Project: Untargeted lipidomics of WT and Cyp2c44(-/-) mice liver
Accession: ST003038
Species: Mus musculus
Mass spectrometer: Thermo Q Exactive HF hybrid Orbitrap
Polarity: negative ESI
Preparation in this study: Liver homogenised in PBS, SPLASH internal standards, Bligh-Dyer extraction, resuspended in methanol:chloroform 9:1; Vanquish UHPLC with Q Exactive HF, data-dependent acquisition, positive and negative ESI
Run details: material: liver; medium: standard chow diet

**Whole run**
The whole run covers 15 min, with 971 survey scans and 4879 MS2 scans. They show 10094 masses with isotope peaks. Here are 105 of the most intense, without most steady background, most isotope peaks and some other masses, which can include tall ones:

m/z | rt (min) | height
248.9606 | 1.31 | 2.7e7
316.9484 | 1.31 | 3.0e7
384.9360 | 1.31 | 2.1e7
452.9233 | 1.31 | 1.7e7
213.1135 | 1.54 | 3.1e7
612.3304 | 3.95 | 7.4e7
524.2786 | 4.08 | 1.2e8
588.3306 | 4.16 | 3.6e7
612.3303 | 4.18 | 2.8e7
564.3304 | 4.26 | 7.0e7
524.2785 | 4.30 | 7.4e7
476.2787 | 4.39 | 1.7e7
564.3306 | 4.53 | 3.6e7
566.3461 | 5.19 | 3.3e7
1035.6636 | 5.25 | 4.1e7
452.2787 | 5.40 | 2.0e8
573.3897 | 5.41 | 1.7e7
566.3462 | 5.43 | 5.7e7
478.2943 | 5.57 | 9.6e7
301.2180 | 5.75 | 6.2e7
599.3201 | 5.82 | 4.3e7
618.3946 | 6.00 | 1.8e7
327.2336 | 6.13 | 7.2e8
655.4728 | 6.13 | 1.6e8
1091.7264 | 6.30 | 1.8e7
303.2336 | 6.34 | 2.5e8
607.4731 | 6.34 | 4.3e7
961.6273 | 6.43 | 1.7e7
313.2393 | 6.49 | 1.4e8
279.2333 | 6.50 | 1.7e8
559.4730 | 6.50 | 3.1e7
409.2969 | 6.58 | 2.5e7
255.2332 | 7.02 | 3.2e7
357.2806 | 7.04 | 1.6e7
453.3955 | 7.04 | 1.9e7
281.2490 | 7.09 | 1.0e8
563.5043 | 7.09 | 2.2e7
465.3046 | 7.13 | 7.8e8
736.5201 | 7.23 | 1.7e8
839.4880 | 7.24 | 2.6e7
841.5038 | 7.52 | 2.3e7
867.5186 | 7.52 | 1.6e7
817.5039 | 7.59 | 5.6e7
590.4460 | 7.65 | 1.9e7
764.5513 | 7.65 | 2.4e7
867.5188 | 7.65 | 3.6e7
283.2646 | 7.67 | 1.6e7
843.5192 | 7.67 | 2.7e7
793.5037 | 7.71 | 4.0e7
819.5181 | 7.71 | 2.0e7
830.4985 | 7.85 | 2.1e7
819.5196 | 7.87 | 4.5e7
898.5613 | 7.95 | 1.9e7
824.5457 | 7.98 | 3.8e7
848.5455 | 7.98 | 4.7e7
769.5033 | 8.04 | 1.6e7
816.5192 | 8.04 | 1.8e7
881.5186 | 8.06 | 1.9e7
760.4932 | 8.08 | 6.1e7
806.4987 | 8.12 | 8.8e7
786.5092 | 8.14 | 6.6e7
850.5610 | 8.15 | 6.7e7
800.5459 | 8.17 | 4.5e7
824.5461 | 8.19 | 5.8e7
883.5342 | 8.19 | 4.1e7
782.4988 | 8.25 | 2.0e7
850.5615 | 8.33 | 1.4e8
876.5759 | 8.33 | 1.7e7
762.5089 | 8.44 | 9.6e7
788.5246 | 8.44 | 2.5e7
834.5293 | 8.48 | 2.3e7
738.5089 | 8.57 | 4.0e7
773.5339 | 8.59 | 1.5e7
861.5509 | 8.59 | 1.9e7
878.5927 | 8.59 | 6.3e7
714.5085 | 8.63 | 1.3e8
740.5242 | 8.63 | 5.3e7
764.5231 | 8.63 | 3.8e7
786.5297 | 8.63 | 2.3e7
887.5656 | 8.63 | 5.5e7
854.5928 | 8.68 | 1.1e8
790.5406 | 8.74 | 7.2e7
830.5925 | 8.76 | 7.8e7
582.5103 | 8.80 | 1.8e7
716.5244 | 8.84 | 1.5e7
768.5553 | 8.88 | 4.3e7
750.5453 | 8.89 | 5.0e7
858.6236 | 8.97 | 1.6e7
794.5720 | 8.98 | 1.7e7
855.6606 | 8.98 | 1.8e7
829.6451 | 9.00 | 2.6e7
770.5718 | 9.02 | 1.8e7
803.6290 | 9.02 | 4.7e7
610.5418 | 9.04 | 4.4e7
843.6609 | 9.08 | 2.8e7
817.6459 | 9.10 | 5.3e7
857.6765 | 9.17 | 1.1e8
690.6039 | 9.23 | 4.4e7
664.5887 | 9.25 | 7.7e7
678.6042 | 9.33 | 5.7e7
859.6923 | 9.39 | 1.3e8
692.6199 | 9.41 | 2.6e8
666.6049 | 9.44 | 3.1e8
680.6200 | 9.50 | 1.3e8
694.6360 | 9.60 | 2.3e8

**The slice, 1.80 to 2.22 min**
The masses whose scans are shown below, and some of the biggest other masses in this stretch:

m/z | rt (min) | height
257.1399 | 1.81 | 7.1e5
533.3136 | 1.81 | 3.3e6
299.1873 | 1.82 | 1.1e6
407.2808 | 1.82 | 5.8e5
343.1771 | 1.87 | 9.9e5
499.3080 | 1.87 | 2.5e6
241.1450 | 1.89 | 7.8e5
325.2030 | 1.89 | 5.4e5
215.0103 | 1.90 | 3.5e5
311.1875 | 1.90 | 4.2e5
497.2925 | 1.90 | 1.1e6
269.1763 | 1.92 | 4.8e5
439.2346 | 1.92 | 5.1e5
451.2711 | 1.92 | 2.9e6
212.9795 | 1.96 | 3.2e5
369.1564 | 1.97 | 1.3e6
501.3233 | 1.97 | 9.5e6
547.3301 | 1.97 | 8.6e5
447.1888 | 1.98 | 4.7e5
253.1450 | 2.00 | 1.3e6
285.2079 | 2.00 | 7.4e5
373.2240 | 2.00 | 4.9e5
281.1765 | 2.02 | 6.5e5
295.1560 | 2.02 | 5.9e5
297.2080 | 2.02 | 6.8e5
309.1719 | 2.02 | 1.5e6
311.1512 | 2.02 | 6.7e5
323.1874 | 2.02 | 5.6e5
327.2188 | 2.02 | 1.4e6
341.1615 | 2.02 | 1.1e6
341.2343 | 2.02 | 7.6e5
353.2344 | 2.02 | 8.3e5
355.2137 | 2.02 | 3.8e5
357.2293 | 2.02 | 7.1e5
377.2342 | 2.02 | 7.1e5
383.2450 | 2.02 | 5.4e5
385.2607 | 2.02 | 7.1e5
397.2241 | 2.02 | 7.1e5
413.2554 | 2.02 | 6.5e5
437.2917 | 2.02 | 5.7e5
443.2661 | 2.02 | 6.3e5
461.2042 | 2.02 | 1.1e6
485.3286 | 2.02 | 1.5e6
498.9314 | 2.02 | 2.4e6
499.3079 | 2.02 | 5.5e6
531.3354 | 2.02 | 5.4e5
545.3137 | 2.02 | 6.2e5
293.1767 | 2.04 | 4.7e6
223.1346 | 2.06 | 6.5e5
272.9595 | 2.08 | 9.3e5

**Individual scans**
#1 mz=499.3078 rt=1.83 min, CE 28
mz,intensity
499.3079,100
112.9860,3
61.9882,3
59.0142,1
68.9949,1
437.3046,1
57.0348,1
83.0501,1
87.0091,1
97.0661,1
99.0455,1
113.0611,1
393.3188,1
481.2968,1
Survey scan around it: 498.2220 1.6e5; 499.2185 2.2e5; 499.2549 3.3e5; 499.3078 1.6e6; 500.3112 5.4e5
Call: Mass differences fit H2O to 481.2968. Fragments with one fitting formula: 113.0611 C6H9O2-, 99.0455 C5H7O2-, 97.0661 C6H9O-, 87.0091 C3H3O3-, 83.0501 C5H7O-, 59.0142 C2H3O2-, 57.0348 C3H5O-.

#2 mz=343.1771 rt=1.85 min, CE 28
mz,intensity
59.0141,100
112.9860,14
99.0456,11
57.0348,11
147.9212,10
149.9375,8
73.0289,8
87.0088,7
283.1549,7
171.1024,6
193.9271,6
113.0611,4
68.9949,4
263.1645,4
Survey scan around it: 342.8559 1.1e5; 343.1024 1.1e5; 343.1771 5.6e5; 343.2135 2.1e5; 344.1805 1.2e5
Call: Best ion formula, uncertain: C17H27O7-. Another ion of the same compound would help confirm this. (p = 0.57) The spectrum may be mixed.
Peak formulas, by exact mass:
  m/z 57.0348 C3H5O-
  m/z 59.0141 C2H3O2-
  m/z 73.0289 C3H5O2-
  m/z 87.0088 C3H3O3-
  m/z 99.0456 C5H7O2-
  m/z 113.0611 C6H9O2-
  m/z 171.1024 C9H15O3-
  m/z 283.1549 C15H23O5- (C2H4O2 lost)

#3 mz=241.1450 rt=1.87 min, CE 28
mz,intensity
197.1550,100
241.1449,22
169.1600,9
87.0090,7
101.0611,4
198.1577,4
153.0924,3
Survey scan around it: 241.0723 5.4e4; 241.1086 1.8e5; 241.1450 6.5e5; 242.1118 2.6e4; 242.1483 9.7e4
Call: Ion C13H21O4-, likely [M-H]- of C13H22O4; structure open. (p = 0.98).
Peak formulas, by exact mass:
  m/z 87.0090 C3H3O3-
  m/z 101.0611 C5H9O2-
  m/z 169.1600 C11H21O- (C2O3 lost)
  m/z 197.1550 C12H21O2- (CO2 lost)
  m/z 241.1449 C13H21O4- precursor

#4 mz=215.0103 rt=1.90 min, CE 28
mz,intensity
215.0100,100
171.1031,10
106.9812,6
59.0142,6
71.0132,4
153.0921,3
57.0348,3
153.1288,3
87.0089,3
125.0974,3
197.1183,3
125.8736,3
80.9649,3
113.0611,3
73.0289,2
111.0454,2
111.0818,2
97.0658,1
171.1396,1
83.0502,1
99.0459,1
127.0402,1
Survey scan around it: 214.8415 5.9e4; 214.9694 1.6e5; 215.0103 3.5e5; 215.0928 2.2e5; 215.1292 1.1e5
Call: Fragments with one fitting formula: 127.0402 C6H7O3-, 111.0454 C6H7O2-, 99.0459 C5H7O2-, 87.0089 C3H3O3-, 83.0502 C5H7O-, 59.0142 C2H3O2-, 57.0348 C3H5O-. The spectrum may be mixed.

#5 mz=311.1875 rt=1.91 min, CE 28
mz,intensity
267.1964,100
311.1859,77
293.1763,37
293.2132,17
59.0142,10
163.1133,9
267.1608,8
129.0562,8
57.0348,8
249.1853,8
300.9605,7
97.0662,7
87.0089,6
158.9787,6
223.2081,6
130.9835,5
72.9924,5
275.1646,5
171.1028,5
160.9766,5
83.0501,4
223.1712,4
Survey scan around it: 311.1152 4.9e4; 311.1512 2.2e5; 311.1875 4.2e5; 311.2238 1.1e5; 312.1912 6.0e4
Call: Best ion formula, uncertain: C17H27O5-. (p = 0.51) The spectrum may be mixed.
Peak formulas, by exact mass:
  m/z 57.0348 C3H5O-
  m/z 59.0142 C2H3O2-
  m/z 72.9924 C2HO3-
  m/z 83.0501 C5H7O-
  m/z 87.0089 C3H3O3-
  m/z 97.0662 C6H9O-
  m/z 129.0562 C6H9O3-
  m/z 163.1133 C11H15O-
  m/z 171.1028 C9H15O3-
  m/z 223.2081 C15H27O- (C2O4 lost)
  m/z 267.1608 C15H23O4- (C2H4O lost)
  m/z 267.1964 C16H27O3- (CO2 lost)
  m/z 293.1763 C17H25O4- (H2O lost)
  m/z 311.1859 C17H27O5- precursor

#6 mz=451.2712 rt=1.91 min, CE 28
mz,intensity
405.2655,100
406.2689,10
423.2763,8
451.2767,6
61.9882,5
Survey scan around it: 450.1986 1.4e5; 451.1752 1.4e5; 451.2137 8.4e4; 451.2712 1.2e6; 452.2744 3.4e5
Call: The ion is C25H39O7-. (p = 1.00). Likely class: Steroids and steroid derivatives.
Peak formulas, by exact mass:
  m/z 405.2655 C24H37O5- (CH2O2 lost)
  m/z 423.2763 C24H39O6- (CO lost)

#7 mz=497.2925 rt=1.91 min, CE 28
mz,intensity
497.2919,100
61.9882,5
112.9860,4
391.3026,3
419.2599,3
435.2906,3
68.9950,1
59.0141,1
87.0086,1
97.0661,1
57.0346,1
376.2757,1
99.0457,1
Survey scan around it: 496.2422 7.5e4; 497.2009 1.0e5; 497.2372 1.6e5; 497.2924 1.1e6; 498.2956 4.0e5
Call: Fragments with one fitting formula: 99.0457 C5H7O2-, 97.0661 C6H9O-, 87.0086 C3H3O3-, 59.0141 C2H3O2-, 57.0346 C3H5O-.

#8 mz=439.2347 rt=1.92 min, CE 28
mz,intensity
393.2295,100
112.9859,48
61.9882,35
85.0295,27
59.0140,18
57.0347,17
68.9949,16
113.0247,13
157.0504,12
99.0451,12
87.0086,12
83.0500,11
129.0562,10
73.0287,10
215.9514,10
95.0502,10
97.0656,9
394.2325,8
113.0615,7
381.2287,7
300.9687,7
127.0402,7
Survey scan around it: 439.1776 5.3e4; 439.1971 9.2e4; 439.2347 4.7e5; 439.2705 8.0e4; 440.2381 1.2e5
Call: Best ion formula, uncertain: C23H35O8-. (p = 0.59).
Peak formulas, by exact mass:
  m/z 57.0347 C3H5O-
  m/z 59.0140 C2H3O2-
  m/z 73.0287 C3H5O2-
  m/z 83.0500 C5H7O-
  m/z 85.0295 C4H5O2-
  m/z 87.0086 C3H3O3-
  m/z 95.0502 C6H7O-
  m/z 97.0656 C6H9O-
  m/z 99.0451 C5H7O2-
  m/z 113.0247 C5H5O3-
  m/z 113.0615 C6H9O2-
  m/z 127.0402 C6H7O3-
  m/z 129.0562 C6H9O3-
  m/z 157.0504 C7H9O4-
  m/z 381.2287 C21H33O6- (C2H2O2 lost)
  m/z 393.2295 C22H33O6- (CH2O2 lost)

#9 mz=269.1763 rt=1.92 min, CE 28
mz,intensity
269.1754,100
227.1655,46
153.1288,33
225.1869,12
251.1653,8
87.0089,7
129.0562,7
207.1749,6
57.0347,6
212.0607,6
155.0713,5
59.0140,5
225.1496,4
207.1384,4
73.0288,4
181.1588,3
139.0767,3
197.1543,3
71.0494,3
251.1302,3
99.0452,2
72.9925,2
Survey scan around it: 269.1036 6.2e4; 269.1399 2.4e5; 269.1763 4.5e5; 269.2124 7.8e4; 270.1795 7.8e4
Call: Tentatively Ethylene brassylate, O=C1CCCCCCCCCCCC(=O)OCCO1 (C15H26O4, [M-H]-). (p = 0.69) Likely class: Carboxylic acids and derivatives. The spectrum may be mixed.
Possible structures for C15H26O4 [M-H]- (probability):
  Ethylene brassylate, O=C1CCCCCCCCCCCC(=O)OCCO1: 69%
  not listed: 31%
Peak formulas, by exact mass:
  m/z 57.0347 C3H5O-
  m/z 59.0140 C2H3O2-
  m/z 71.0494 C4H7O-
  m/z 72.9925 C2HO3-
  m/z 73.0288 C3H5O2-
  m/z 87.0089 C3H3O3-
  m/z 99.0452 C5H7O2-
  m/z 129.0562 C6H9O3-
  m/z 139.0767 C8H11O2-
  m/z 153.1288 C10H17O-
  m/z 155.0713 C8H11O3-
  m/z 197.1543 C12H21O2- (C3H4O2 lost)
  m/z 207.1384 C13H19O2- (C2H6O2 lost)
  m/z 207.1749 C14H23O- (CH2O3 lost)
  m/z 225.1496 C13H21O3- (C2H4O lost)
  m/z 225.1869 C14H25O2- (CO2 lost)
  m/z 227.1655 C13H23O3- (C2H2O lost)
  m/z 251.1653 C15H23O3- (H2O lost)
  m/z 269.1754 C15H25O4- precursor

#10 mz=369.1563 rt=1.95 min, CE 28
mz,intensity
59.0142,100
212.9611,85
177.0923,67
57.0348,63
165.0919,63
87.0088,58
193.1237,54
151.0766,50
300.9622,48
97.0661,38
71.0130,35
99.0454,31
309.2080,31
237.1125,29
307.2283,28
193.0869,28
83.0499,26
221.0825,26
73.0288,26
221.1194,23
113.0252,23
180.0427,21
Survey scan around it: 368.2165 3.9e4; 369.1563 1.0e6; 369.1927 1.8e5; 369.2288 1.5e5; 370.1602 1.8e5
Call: Best ion formula, uncertain: C18H25O8-. This scan alone may not settle the call. (p = 0.71).
Peak formulas, by exact mass:
  m/z 57.0348 C3H5O-
  m/z 59.0142 C2H3O2-
  m/z 71.0130 C3H3O2-
  m/z 73.0288 C3H5O2-
  m/z 83.0499 C5H7O-
  m/z 87.0088 C3H3O3-
  m/z 97.0661 C6H9O-
  m/z 99.0454 C5H7O2-
  m/z 113.0252 C5H5O3-
  m/z 151.0766 C9H11O2-
  m/z 165.0919 C10H13O2-
  m/z 177.0923 C11H13O2-
  m/z 180.0427 C9H8O4-•
  m/z 193.0869 C11H13O3-
  m/z 193.1237 C12H17O2-
  m/z 221.0825 C12H13O4-
  m/z 221.1194 C13H17O3-

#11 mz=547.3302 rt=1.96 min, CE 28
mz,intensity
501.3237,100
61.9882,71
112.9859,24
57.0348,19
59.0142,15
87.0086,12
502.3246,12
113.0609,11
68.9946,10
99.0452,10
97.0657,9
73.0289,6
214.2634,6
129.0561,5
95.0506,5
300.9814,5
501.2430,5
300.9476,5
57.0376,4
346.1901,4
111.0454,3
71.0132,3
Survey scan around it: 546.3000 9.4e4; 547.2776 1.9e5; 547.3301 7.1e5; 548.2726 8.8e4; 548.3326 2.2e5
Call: Best ion formula, uncertain: C31H47O8-. Another ion of the same compound would help confirm this. (p = 0.75).
Peak formulas, by exact mass:
  m/z 57.0348 C3H5O-
  m/z 59.0142 C2H3O2-
  m/z 73.0289 C3H5O2-
  m/z 87.0086 C3H3O3-
  m/z 95.0506 C6H7O-
  m/z 97.0657 C6H9O-
  m/z 99.0452 C5H7O2-
  m/z 113.0609 C6H9O2-
  m/z 129.0561 C6H9O3-
  m/z 501.3237 C30H45O6- (CH2O2 lost)

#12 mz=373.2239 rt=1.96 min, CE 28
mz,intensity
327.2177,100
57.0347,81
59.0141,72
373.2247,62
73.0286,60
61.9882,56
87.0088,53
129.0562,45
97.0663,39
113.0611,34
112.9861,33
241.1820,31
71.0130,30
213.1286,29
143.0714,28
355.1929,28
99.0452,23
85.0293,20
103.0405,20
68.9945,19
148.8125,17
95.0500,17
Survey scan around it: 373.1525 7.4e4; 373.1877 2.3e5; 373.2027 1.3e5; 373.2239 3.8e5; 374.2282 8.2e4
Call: Best ion formula, uncertain: C19H33O7-. (p = 0.88) The spectrum may be mixed.
Peak formulas, by exact mass:
  m/z 57.0347 C3H5O-
  m/z 59.0141 C2H3O2-
  m/z 71.0130 C3H3O2-
  m/z 73.0286 C3H5O2-
  m/z 85.0293 C4H5O2-
  m/z 87.0088 C3H3O3-
  m/z 95.0500 C6H7O-
  m/z 97.0663 C6H9O-
  m/z 99.0452 C5H7O2-
  m/z 103.0405 C4H7O3-
  m/z 113.0611 C6H9O2-
  m/z 129.0562 C6H9O3-
  m/z 143.0714 C7H11O3-
  m/z 241.1820 C14H25O3-
  m/z 327.2177 C18H31O5- (CH2O2 lost)
  m/z 373.2247 C19H33O7- precursor

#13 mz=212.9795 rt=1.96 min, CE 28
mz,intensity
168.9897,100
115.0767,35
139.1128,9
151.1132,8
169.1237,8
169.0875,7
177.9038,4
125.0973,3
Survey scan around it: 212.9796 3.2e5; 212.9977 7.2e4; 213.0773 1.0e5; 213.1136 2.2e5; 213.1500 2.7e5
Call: Likely PFBA, O=C(O)C(F)(F)C(F)(F)C(F)(F)F or a close isomer (C4HF7O2, [M-H]-). (p = 0.82) Likely class: Alkyl halides. The spectrum may be mixed.
Possible structures for C4HF7O2 [M-H]- (probability):
  PFBA, O=C(O)C(F)(F)C(F)(F)C(F)(F)F: 47%
  not listed: 53%
Peak formulas, by exact mass:
  m/z 168.9897 C3F7- (CO2 lost)

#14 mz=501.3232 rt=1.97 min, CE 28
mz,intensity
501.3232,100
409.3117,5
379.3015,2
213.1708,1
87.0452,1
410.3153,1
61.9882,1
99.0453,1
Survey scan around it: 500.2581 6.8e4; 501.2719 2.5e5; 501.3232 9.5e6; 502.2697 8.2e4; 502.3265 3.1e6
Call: Best ion formula, uncertain: C30H45O6-. (p = 0.90).
Peak formulas, by exact mass:
  m/z 87.0452 C4H7O2-
  m/z 99.0453 C5H7O2-
  m/z 379.3015 C27H39O-
  m/z 409.3117 C28H41O2- (C2H4O4 lost)
  m/z 501.3232 C30H45O6- precursor

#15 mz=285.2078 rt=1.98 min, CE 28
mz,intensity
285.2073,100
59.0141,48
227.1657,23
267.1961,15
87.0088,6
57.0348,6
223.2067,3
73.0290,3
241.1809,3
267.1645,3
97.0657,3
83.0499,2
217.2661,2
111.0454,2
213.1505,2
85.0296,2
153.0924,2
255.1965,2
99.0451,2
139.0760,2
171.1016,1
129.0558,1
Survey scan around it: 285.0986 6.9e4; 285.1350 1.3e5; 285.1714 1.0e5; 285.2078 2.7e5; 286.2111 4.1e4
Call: The ion is C16H29O4-. (p = 1.00).
Peak formulas, by exact mass:
  m/z 57.0348 C3H5O-
  m/z 59.0141 C2H3O2-
  m/z 73.0290 C3H5O2-
  m/z 83.0499 C5H7O-
  m/z 87.0088 C3H3O3-
  m/z 97.0657 C6H9O-
  m/z 111.0454 C6H7O2-
  m/z 213.1505 C12H21O3- (C4H8O lost)
  m/z 223.2067 C15H27O- (CH2O3 lost)
  m/z 227.1657 C13H23O3- (C3H6O lost)
  m/z 241.1809 C14H25O3- (C2H4O lost)
  m/z 267.1961 C16H27O3- (H2O lost)
  m/z 285.2073 C16H29O4- precursor

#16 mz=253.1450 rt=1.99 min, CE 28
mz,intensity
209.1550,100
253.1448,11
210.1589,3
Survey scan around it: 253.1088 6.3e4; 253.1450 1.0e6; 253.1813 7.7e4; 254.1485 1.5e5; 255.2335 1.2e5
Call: [M-H]- of C14H22O4, probably C=C1C(=O)OC(CCCCCCCC)C1C(=O)O. (p = 0.81).
Possible structures for C14H22O4 [M-H]- (probability):
  C=C1C(=O)OC(CCCCCCCC)C1C(=O)O: 81%
  not listed: 19%
Peak formulas, by exact mass:
  m/z 209.1550 C13H21O2- (CO2 lost)
  m/z 253.1448 C14H21O4- precursor

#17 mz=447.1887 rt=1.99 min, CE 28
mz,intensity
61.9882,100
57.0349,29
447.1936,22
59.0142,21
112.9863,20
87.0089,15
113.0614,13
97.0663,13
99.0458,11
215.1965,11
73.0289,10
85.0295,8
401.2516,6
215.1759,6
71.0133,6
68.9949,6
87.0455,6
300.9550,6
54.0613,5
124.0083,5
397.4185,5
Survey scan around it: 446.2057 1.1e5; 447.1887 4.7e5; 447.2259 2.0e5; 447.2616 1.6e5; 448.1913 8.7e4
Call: Formula candidates: C21H27N4O7- 0.30. Fragments with one fitting formula: 113.0614 C6H9O2-, 99.0458 C5H7O2-, 97.0663 C6H9O-, 87.0455 C4H7O2-, 87.0089 C3H3O3-, 85.0295 C4H5O2-, 71.0133 C3H3O2-, 59.0142 C2H3O2-, 57.0349 C3H5O-.

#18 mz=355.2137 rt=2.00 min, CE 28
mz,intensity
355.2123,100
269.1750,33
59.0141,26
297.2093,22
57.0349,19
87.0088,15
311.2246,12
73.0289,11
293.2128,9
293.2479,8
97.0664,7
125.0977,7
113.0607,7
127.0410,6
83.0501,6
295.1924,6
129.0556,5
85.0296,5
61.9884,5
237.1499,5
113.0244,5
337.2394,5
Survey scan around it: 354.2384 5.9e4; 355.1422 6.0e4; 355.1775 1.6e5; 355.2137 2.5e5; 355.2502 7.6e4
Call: Best ion formula, uncertain: C19H31O6-. (p = 0.65) The spectrum may be mixed.
Peak formulas, by exact mass:
  m/z 57.0349 C3H5O-
  m/z 59.0141 C2H3O2-
  m/z 73.0289 C3H5O2-
  m/z 83.0501 C5H7O-
  m/z 85.0296 C4H5O2-
  m/z 87.0088 C3H3O3-
  m/z 97.0664 C6H9O-
  m/z 113.0244 C5H5O3-
  m/z 113.0607 C6H9O2-
  m/z 125.0977 C8H13O-
  m/z 127.0410 C6H7O3-
  m/z 129.0556 C6H9O3-
  m/z 237.1499 C14H21O3-
  m/z 293.2128 C18H29O3- (CH2O3 lost)
  m/z 295.1924 C17H27O4- (C2H4O2 lost)
  m/z 355.2123 C19H31O6- precursor

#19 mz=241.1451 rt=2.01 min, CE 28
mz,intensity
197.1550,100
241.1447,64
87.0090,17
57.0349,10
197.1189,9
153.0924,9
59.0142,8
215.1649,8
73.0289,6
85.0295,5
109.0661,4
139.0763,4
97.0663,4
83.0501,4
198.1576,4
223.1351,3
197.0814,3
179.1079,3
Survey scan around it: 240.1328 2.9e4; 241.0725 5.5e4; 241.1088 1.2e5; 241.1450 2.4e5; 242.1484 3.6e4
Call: The ion is C13H21O4-. (p = 0.94).
Peak formulas, by exact mass:
  m/z 57.0349 C3H5O-
  m/z 59.0142 C2H3O2-
  m/z 73.0289 C3H5O2-
  m/z 85.0295 C4H5O2-
  m/z 87.0090 C3H3O3-
  m/z 153.0924 C9H13O2- (C4H8O2 lost)
  m/z 197.1189 C11H17O3- (C2H4O lost)
  m/z 197.1550 C12H21O2- (CO2 lost)
  m/z 241.1447 C13H21O4- precursor

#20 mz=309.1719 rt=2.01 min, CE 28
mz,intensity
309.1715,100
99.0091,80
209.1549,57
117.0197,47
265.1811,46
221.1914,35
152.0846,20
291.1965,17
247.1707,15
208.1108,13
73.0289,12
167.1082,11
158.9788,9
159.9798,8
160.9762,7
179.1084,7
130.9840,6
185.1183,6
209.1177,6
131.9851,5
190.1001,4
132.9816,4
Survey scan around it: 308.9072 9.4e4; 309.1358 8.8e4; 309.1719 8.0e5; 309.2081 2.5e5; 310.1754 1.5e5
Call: Ion C17H25O5-, likely [M-H]- of C17H26O5; structure open. (p = 0.84).
Peak formulas, by exact mass:
  m/z 73.0289 C3H5O2-
  m/z 99.0091 C4H3O3-
  m/z 117.0197 C4H5O4-
  m/z 152.0846 C9H12O2-•
  m/z 167.1082 C10H15O2-
  m/z 179.1084 C11H15O2-
  m/z 185.1183 C10H17O3-
  m/z 208.1108 C12H16O3-•
  m/z 209.1177 C12H17O3-
  m/z 209.1549 C13H21O2-
  m/z 221.1914 C15H25O- (C2O4 lost)
  m/z 247.1707 C16H23O2- (CH2O3 lost)
  m/z 265.1811 C16H25O3- (CO2 lost)
  m/z 309.1715 C17H25O5- precursor

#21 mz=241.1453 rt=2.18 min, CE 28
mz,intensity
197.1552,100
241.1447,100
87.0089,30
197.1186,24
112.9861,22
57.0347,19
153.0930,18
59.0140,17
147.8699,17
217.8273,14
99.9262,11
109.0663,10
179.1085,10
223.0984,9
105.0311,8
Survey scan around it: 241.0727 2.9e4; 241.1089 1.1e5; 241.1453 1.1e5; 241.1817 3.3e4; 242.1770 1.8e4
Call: The ion is C13H21O4-. (p = 0.94).
Peak formulas, by exact mass:
  m/z 57.0347 C3H5O-
  m/z 59.0140 C2H3O2-
  m/z 87.0089 C3H3O3-
  m/z 109.0663 C7H9O-
  m/z 153.0930 C9H13O2- (C4H8O2 lost)
  m/z 179.1085 C11H15O2- (C2H6O2 lost)
  m/z 197.1186 C11H17O3- (C2H4O lost)
  m/z 197.1552 C12H21O2- (CO2 lost)
  m/z 241.1447 C13H21O4- precursor

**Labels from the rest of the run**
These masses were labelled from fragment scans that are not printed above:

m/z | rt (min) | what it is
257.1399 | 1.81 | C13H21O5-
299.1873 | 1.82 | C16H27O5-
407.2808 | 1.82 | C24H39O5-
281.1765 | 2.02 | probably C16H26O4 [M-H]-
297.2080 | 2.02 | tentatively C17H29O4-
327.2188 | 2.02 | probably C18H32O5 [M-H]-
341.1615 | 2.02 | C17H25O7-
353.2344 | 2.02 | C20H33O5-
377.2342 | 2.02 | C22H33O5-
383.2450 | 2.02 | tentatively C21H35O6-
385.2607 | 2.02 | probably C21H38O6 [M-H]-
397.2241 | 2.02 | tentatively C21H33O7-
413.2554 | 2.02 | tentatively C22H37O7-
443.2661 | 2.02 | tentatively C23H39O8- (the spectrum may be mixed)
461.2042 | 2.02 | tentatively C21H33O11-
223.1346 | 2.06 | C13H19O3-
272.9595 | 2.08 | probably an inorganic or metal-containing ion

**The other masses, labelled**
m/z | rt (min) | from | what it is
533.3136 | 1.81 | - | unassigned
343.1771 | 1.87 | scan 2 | tentatively C17H27O7- (the spectrum may be mixed)
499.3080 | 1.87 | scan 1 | unassigned
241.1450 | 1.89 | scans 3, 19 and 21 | probably C13H22O4 [M-H]-
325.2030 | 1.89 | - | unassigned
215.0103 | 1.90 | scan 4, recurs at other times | unassigned (perhaps background, or a peak's tail)
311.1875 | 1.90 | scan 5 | tentatively C17H27O5- (the spectrum may be mixed)
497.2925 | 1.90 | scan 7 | unassigned
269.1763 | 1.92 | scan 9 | tentatively Ethylene brassylate, C15H26O4 [M-H]- (the spectrum may be mixed)
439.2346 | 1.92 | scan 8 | tentatively C23H35O8-
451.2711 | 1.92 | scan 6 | C25H39O7-
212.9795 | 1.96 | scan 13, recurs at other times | likely PFBA or an isomer, C4HF7O2 [M-H]- (the spectrum may be mixed), usually a lab contaminant (perhaps background, or a peak's tail)
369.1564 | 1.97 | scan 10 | tentatively C18H25O8-
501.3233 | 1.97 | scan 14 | tentatively C30H45O6-
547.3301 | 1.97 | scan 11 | tentatively C31H47O8-
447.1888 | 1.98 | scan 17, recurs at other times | unassigned (perhaps background, or a peak's tail)
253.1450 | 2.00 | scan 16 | likely C=C1C(=O)OC(CCCCCCCC)C1C(=O)O, C14H22O4 [M-H]-
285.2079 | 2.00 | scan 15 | C16H29O4-
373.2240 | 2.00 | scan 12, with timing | probably [M+HCOO]- of the molecule that gives 327.2188 (C18H32O5)
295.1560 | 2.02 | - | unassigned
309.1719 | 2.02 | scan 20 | probably C17H26O5 [M-H]-
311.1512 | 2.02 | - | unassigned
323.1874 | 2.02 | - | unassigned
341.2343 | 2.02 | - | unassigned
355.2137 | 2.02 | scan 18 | tentatively C19H31O6- (the spectrum may be mixed)
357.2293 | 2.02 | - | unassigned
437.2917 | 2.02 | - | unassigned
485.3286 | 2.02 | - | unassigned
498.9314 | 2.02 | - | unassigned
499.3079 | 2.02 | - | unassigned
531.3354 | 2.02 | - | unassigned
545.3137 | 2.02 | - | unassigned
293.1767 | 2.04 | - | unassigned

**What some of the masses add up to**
- At 2.02 min, 2 masses probably come from one molecule, C18H32O5: 327.2188 [M-H]- and 373.2240 [M+HCOO]-.